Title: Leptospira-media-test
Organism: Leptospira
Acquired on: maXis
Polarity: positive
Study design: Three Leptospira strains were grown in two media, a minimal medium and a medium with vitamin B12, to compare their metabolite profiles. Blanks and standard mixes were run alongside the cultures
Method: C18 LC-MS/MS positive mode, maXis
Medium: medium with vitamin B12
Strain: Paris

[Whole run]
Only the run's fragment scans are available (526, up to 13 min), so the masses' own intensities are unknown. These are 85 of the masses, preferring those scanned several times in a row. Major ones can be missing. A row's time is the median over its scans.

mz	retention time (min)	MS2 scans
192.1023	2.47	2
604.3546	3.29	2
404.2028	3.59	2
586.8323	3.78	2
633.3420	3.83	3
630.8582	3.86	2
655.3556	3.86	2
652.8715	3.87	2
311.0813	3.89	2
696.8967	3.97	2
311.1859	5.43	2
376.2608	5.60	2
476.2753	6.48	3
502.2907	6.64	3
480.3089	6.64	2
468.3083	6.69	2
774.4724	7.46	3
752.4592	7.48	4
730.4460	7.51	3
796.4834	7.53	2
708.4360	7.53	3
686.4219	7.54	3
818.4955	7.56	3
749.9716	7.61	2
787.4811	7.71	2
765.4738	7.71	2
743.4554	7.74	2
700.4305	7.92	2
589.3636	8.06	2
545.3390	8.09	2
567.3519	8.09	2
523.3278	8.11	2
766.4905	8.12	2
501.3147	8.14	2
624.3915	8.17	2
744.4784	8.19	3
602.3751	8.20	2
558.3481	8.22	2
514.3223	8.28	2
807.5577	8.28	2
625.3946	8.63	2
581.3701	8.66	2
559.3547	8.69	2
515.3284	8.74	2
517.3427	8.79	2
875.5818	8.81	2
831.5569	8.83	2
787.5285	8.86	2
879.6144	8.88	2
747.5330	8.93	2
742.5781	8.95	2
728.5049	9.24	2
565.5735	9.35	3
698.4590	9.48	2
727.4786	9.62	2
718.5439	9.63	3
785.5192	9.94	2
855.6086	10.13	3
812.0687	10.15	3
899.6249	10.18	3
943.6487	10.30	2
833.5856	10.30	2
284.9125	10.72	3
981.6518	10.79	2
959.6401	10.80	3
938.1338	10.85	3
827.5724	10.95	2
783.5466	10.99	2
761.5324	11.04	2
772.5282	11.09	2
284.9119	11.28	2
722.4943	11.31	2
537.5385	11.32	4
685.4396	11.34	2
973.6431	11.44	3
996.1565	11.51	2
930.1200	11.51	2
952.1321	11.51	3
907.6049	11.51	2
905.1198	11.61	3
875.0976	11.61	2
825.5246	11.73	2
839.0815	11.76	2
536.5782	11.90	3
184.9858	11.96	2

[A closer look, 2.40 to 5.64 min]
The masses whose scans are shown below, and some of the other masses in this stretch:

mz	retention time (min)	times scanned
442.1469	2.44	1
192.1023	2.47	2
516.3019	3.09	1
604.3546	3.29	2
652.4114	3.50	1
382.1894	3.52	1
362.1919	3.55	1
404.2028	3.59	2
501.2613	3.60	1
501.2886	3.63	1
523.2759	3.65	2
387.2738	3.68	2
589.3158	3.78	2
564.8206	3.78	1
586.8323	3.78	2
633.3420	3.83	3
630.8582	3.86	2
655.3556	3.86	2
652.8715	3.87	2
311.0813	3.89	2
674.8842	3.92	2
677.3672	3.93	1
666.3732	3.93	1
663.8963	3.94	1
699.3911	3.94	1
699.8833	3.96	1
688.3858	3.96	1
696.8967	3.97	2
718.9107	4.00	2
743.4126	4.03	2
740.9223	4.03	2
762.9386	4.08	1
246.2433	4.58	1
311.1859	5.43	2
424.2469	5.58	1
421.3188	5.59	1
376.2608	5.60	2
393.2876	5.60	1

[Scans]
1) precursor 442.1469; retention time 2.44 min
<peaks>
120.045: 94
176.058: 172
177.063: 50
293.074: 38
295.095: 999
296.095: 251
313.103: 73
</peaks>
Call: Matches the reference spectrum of folic acid. Formula C19H19N7O6, ion [M+H]+, structure N(C(=O)c1ccc(NCc2cnc3[nH]c(N)nc(=O)c3n2)cc1)C(CCC(=O)O)C(=O)O.
Peak assignments: m/z 313.103 C14H13N6O3+ (C5H7NO3 lost); m/z 176.058 C9H8N2O2+•; m/z 120.045 C7H6NO+

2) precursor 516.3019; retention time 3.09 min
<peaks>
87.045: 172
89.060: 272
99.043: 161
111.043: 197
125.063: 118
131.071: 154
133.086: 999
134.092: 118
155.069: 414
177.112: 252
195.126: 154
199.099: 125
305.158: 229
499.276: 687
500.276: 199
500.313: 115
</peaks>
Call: C22H46NO12+; most likely C22H42O12 as [M+NH4]+. No structure assigned. Confidence 0.90.
Peak assignments: m/z 499.276 C22H43O12+ (NH3 lost); m/z 199.099 C13H13NO+•; m/z 195.126 C11H17NO2+•; m/z 177.112 C8H17O4+; m/z 155.069 C8H11O3+; m/z 89.060 C4H9O2+
Structure candidates for C22H42O12 [M+NH4]+, most likely first: OCCOCCOCCOCCOC1COC2C(OCCOCCOCCOCCO)COC12 (0.35); O=C(CCCCC(=O)OCCOCCOCCOCCO)OCCOCCOCCOCCO (0.16); not listed (0.49)

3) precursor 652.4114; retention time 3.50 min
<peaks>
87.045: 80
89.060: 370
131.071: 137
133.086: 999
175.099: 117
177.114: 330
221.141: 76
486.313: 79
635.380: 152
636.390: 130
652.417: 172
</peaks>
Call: Ion formula C28H62NO15+; adduct and structure open. Confidence 1.00.
Peak assignments: m/z 652.417 C28H62NO15+ precursor; m/z 177.114 C11H15NO+•; m/z 175.099 C11H13NO+•; m/z 131.071 C6H11O3+; m/z 89.060 C4H9O2+

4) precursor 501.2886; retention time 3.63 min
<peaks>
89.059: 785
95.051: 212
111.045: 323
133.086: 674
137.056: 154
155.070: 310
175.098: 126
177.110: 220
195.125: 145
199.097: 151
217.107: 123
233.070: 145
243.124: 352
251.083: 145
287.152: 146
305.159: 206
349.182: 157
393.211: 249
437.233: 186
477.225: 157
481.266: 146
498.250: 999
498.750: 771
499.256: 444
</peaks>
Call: By mass alone: 89.059 C4H9O2+. No confident formula. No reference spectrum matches.

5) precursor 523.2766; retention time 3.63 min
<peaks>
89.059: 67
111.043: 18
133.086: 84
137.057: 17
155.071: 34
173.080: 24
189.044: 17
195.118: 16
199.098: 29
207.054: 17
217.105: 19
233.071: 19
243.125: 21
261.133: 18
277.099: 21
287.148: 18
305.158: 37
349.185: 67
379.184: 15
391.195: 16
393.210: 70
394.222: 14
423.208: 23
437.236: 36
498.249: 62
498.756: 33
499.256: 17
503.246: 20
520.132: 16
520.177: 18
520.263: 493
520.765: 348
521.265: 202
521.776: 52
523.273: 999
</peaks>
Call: By mass alone: 155.071 C8H11O3+, 89.059 C4H9O2+. No confident formula. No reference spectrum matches.

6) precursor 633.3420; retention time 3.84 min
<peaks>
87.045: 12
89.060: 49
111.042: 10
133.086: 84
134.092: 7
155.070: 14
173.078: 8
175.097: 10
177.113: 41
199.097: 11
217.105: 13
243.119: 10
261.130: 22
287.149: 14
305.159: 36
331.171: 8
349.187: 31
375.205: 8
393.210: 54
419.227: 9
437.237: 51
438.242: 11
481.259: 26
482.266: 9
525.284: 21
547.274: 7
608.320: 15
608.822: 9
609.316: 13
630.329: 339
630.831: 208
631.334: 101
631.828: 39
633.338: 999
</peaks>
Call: By mass alone: 89.060 C4H9O2+. No confident formula. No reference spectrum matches.

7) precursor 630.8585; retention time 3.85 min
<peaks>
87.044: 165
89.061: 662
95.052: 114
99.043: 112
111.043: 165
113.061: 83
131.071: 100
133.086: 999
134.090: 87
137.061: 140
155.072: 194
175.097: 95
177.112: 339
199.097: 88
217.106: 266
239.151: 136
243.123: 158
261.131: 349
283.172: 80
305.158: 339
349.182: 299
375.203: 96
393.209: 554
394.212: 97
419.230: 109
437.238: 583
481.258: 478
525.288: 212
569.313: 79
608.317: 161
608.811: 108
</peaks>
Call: By mass alone: 137.061 C8H9O2+, 89.061 C4H9O2+, 87.044 C4H7O2+. No confident formula. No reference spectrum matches.

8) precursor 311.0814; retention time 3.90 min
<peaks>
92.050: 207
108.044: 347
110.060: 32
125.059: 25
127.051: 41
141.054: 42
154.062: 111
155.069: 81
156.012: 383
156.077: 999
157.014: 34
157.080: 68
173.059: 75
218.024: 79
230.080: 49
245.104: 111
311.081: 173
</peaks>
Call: Likely Sulfadimethoxine, COc1cc(NS(=O)(=O)c2ccc(N)cc2)nc(OC)n1 (C12H14N4O4S, [M+H]+). Confidence 0.79.
Peak assignments: m/z 311.081 C12H15N4O4S+ precursor; m/z 245.104 C12H13N4O2+ (H2O2S lost); m/z 218.024 C6H8N3O4S+ from *S(=O)(=O)Nc1cc(OC)nc(OC)n1; m/z 156.077 C6H10N3O2+ from *Nc1cc(OC)nc(OC)n1; m/z 156.012 C6H6NO2S+ from *S(=O)(=O)c1ccc(N)cc1; m/z 154.062 C6H8N3O2+ from *Nc1cc(OC)nc(OC)n1; m/z 141.054 C7H9O3+ (C5H6N4OS lost); m/z 127.051 C5H7N2O2+ (C7H8N2O2S lost); m/z 108.044 C6H6NO+; m/z 92.050 C6H6N+ from *c1ccc(N)cc1
Structure candidates for C12H14N4O4S [M+H]+, most likely first: Sulfadimethoxine, COc1cc(NS(=O)(=O)c2ccc(N)cc2)nc(OC)n1 (0.79); sulphamoprine, COc1cc(OC)nc(NS(=O)(=O)c2ccc(N)cc2)n1 (0.09); Sulfadoxine, COc1ncnc(NS(=O)(=O)c2ccc(N)cc2)c1OC (0.05); not listed (0.07)

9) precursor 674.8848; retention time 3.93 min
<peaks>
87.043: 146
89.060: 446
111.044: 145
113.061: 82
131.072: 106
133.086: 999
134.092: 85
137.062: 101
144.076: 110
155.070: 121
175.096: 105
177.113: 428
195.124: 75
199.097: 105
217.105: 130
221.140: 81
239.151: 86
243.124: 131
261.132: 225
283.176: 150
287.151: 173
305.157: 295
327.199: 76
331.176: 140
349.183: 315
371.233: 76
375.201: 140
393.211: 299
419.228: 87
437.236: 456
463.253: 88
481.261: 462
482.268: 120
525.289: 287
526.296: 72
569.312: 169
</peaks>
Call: By mass alone: 144.076 C5H10N3O2+, 89.060 C4H9O2+, 87.043 C4H7O2+. No confident formula. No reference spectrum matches.

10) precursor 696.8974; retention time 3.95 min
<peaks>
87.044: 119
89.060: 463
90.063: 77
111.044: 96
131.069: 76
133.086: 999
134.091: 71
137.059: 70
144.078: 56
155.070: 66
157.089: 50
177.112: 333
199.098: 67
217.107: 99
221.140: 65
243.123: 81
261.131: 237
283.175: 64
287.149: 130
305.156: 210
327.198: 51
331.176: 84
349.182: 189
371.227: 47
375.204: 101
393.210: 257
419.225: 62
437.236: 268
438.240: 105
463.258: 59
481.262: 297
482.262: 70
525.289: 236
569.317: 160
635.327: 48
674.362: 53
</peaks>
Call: By mass alone: 111.044 C6H7O2+, 89.060 C4H9O2+, 87.044 C4H7O2+. No confident formula. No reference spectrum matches.

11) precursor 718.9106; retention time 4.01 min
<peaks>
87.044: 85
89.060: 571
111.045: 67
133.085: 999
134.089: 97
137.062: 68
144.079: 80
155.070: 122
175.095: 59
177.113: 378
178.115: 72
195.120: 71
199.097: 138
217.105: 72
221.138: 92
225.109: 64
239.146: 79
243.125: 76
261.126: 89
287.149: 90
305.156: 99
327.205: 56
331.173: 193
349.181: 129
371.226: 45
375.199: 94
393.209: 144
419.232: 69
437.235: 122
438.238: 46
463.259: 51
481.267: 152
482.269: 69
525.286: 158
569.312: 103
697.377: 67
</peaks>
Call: By mass alone: 111.045 C6H7O2+, 89.060 C4H9O2+, 87.044 C4H7O2+. No confident formula. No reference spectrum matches.

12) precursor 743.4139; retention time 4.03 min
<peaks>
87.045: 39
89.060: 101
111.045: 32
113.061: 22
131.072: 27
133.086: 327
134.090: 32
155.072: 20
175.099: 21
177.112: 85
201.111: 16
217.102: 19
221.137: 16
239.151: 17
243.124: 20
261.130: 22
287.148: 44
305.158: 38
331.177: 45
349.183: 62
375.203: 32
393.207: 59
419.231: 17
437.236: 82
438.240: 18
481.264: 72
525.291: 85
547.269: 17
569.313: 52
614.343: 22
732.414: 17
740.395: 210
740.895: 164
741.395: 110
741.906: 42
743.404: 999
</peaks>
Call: By mass alone: 89.060 C4H9O2+, 87.045 C4H7O2+. No confident formula. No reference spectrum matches.

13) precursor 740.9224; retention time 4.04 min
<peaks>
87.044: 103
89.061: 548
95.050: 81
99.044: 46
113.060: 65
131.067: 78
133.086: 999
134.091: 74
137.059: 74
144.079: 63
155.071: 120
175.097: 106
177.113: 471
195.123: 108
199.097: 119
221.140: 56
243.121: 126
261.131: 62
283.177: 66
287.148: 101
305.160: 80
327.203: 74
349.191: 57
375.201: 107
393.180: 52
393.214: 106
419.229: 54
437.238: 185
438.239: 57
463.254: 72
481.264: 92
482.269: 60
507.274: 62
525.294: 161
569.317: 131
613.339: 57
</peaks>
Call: By mass alone: 155.071 C8H11O3+, 87.044 C4H7O2+. No confident formula. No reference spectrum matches.

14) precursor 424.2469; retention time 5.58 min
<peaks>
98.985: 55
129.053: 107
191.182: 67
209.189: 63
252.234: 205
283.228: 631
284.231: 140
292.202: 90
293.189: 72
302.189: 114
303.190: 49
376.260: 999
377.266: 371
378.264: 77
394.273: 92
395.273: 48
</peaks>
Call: Lipid: LPE 14:1 (C19H38NO7P, [M+H]+).
Peak assignments: m/z 302.189 C15H29NO3P+ (C4H10O4 lost); m/z 292.202 C14H31NO3P+ (C5H8O4 lost); m/z 283.228 C17H31O3+ (C2H8NO4P lost); m/z 252.234 C16H30NO+ (C3H9O6P lost); m/z 209.189 C14H25O+; m/z 98.985 H4O4P+

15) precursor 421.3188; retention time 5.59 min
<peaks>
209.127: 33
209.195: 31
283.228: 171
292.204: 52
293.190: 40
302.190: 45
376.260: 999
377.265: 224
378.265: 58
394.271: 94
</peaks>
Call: Neutral losses: C2H7N to 376.260. Ranked ion formulas (unconfirmed): C23H41N4O3+, score 0.12. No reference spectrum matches.

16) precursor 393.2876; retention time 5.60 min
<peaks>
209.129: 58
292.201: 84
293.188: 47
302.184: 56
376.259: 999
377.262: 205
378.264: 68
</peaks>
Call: Tentatively CC(C)(C)C(=O)Nc1cc(NC(=O)C(C)(C)C)cc(NC(=O)C(C)(C)C)c1 (C21H33N3O3, [M+NH4]+). Confidence 0.67. Class: Benzene and substituted derivatives.
Peak assignments: m/z 376.259 C21H34N3O3+ (NH3 lost); m/z 292.201 C16H26N3O2+ (C5H11NO lost); m/z 209.129 C11H17N2O2+ (C10H20N2O lost)
Structure candidates for C21H33N3O3 [M+NH4]+, most likely first: CC(C)(C)C(=O)Nc1cc(NC(=O)C(C)(C)C)cc(NC(=O)C(C)(C)C)c1 (0.67); N-[3,5-bis(2-methylbutanoylamino)phenyl]-2-methylbutanamide, CCC(C)C(=O)Nc1cc(NC(=O)C(C)CC)cc(NC(=O)C(C)CC)c1 (0.05); not listed (0.28)

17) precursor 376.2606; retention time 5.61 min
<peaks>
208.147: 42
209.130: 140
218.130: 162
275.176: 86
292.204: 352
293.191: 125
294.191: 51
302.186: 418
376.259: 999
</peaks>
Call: Elutes with scan 16, and together they fit one molecule, C21H33N3O3, as [M+NH4]+ there and [M+H]+ here. Tentatively CC(C)(C)C(=O)Nc1cc(NC(=O)C(C)(C)C)cc(NC(=O)C(C)(C)C)c1 (C21H33N3O3, [M+H]+). Confidence 0.69.
Peak assignments: m/z 376.259 C21H34N3O3+ precursor; m/z 302.186 C17H24N3O2+ (C4H10O lost); m/z 292.204 C18H28O3+•; m/z 275.176 C16H23N2O2+ (C5H11NO lost); m/z 208.147 C13H20O2+•
Structure candidates for C21H33N3O3 [M+H]+, most likely first: CC(C)(C)C(=O)Nc1cc(NC(=O)C(C)(C)C)cc(NC(=O)C(C)(C)C)c1 (0.69); not listed (0.31)

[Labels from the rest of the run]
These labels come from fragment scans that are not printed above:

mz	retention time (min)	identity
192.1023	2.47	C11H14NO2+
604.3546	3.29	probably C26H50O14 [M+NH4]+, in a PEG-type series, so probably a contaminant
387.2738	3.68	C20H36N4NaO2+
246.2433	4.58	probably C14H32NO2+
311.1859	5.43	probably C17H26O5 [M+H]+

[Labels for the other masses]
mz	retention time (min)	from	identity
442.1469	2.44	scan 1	putatively folic acid, C19H19N7O6 [M+H]+
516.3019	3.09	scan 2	probably C22H42O12 [M+NH4]+, in a PEG-type series, so probably a contaminant
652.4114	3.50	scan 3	C28H62NO15+
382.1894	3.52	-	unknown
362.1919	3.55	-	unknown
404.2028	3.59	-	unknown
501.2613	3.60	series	probably a PEG-type polymer or detergent, one of a series 44.026 Da apart in neutral mass
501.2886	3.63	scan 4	unknown
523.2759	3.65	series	probably a PEG-type polymer or detergent, one of a series 44.026 Da apart in neutral mass
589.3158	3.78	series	probably a PEG-type polymer or detergent, one of a series 44.026 Da apart in neutral mass
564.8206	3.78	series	probably a PEG-type polymer or detergent, one of a series 44.026 Da apart in neutral mass
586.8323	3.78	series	probably a PEG-type polymer or detergent, one of a series 44.026 Da apart in neutral mass
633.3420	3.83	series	probably a PEG-type polymer or detergent, one of a series 44.026 Da apart in neutral mass
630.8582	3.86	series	probably a PEG-type polymer or detergent, one of a series 44.026 Da apart in neutral mass
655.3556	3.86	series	probably a PEG-type polymer or detergent, one of a series 44.026 Da apart in neutral mass
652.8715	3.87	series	probably a PEG-type polymer or detergent, one of a series 44.026 Da apart in neutral mass
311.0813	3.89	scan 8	likely Sulfadimethoxine, C12H14N4O4S [M+H]+, often an added standard
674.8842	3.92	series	probably a PEG-type polymer or detergent, one of a series 44.026 Da apart in neutral mass
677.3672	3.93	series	probably a PEG-type polymer or detergent, one of a series 44.026 Da apart in neutral mass
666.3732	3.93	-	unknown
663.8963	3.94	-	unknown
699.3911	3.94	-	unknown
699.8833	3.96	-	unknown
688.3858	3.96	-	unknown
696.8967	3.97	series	probably a PEG-type polymer or detergent, one of a series 44.026 Da apart in neutral mass
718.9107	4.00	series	probably a PEG-type polymer or detergent, one of a series 44.026 Da apart in neutral mass
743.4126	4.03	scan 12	unknown
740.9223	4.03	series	probably a PEG-type polymer or detergent, one of a series 44.026 Da apart in neutral mass
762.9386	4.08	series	probably a PEG-type polymer or detergent, one of a series 44.026 Da apart in neutral mass
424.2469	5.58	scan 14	LPE 14:1, C19H38NO7P [M+H]+
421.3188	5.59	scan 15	unknown
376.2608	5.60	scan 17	tentatively CC(C)(C)C(=O)Nc1cc(NC(=O)C(C)(C)C)cc(NC(=O)C(C)(C)C)c1, C21H33N3O3 [M+H]+, usually a lab contaminant
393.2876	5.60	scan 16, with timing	probably [M+NH4]+ of the molecule that gives 376.2608 (C21H33N3O3), usually a lab contaminant

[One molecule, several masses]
- At 5.60 min, 2 masses probably come from one molecule, tentatively CC(C)(C)C(=O)Nc1cc(NC(=O)C(C)(C)C)cc(NC(=O)C(C)(C)C)c1 (C21H33N3O3), usually a lab contaminant: 376.2608 [M+H]+ and 393.2876 [M+NH4]+.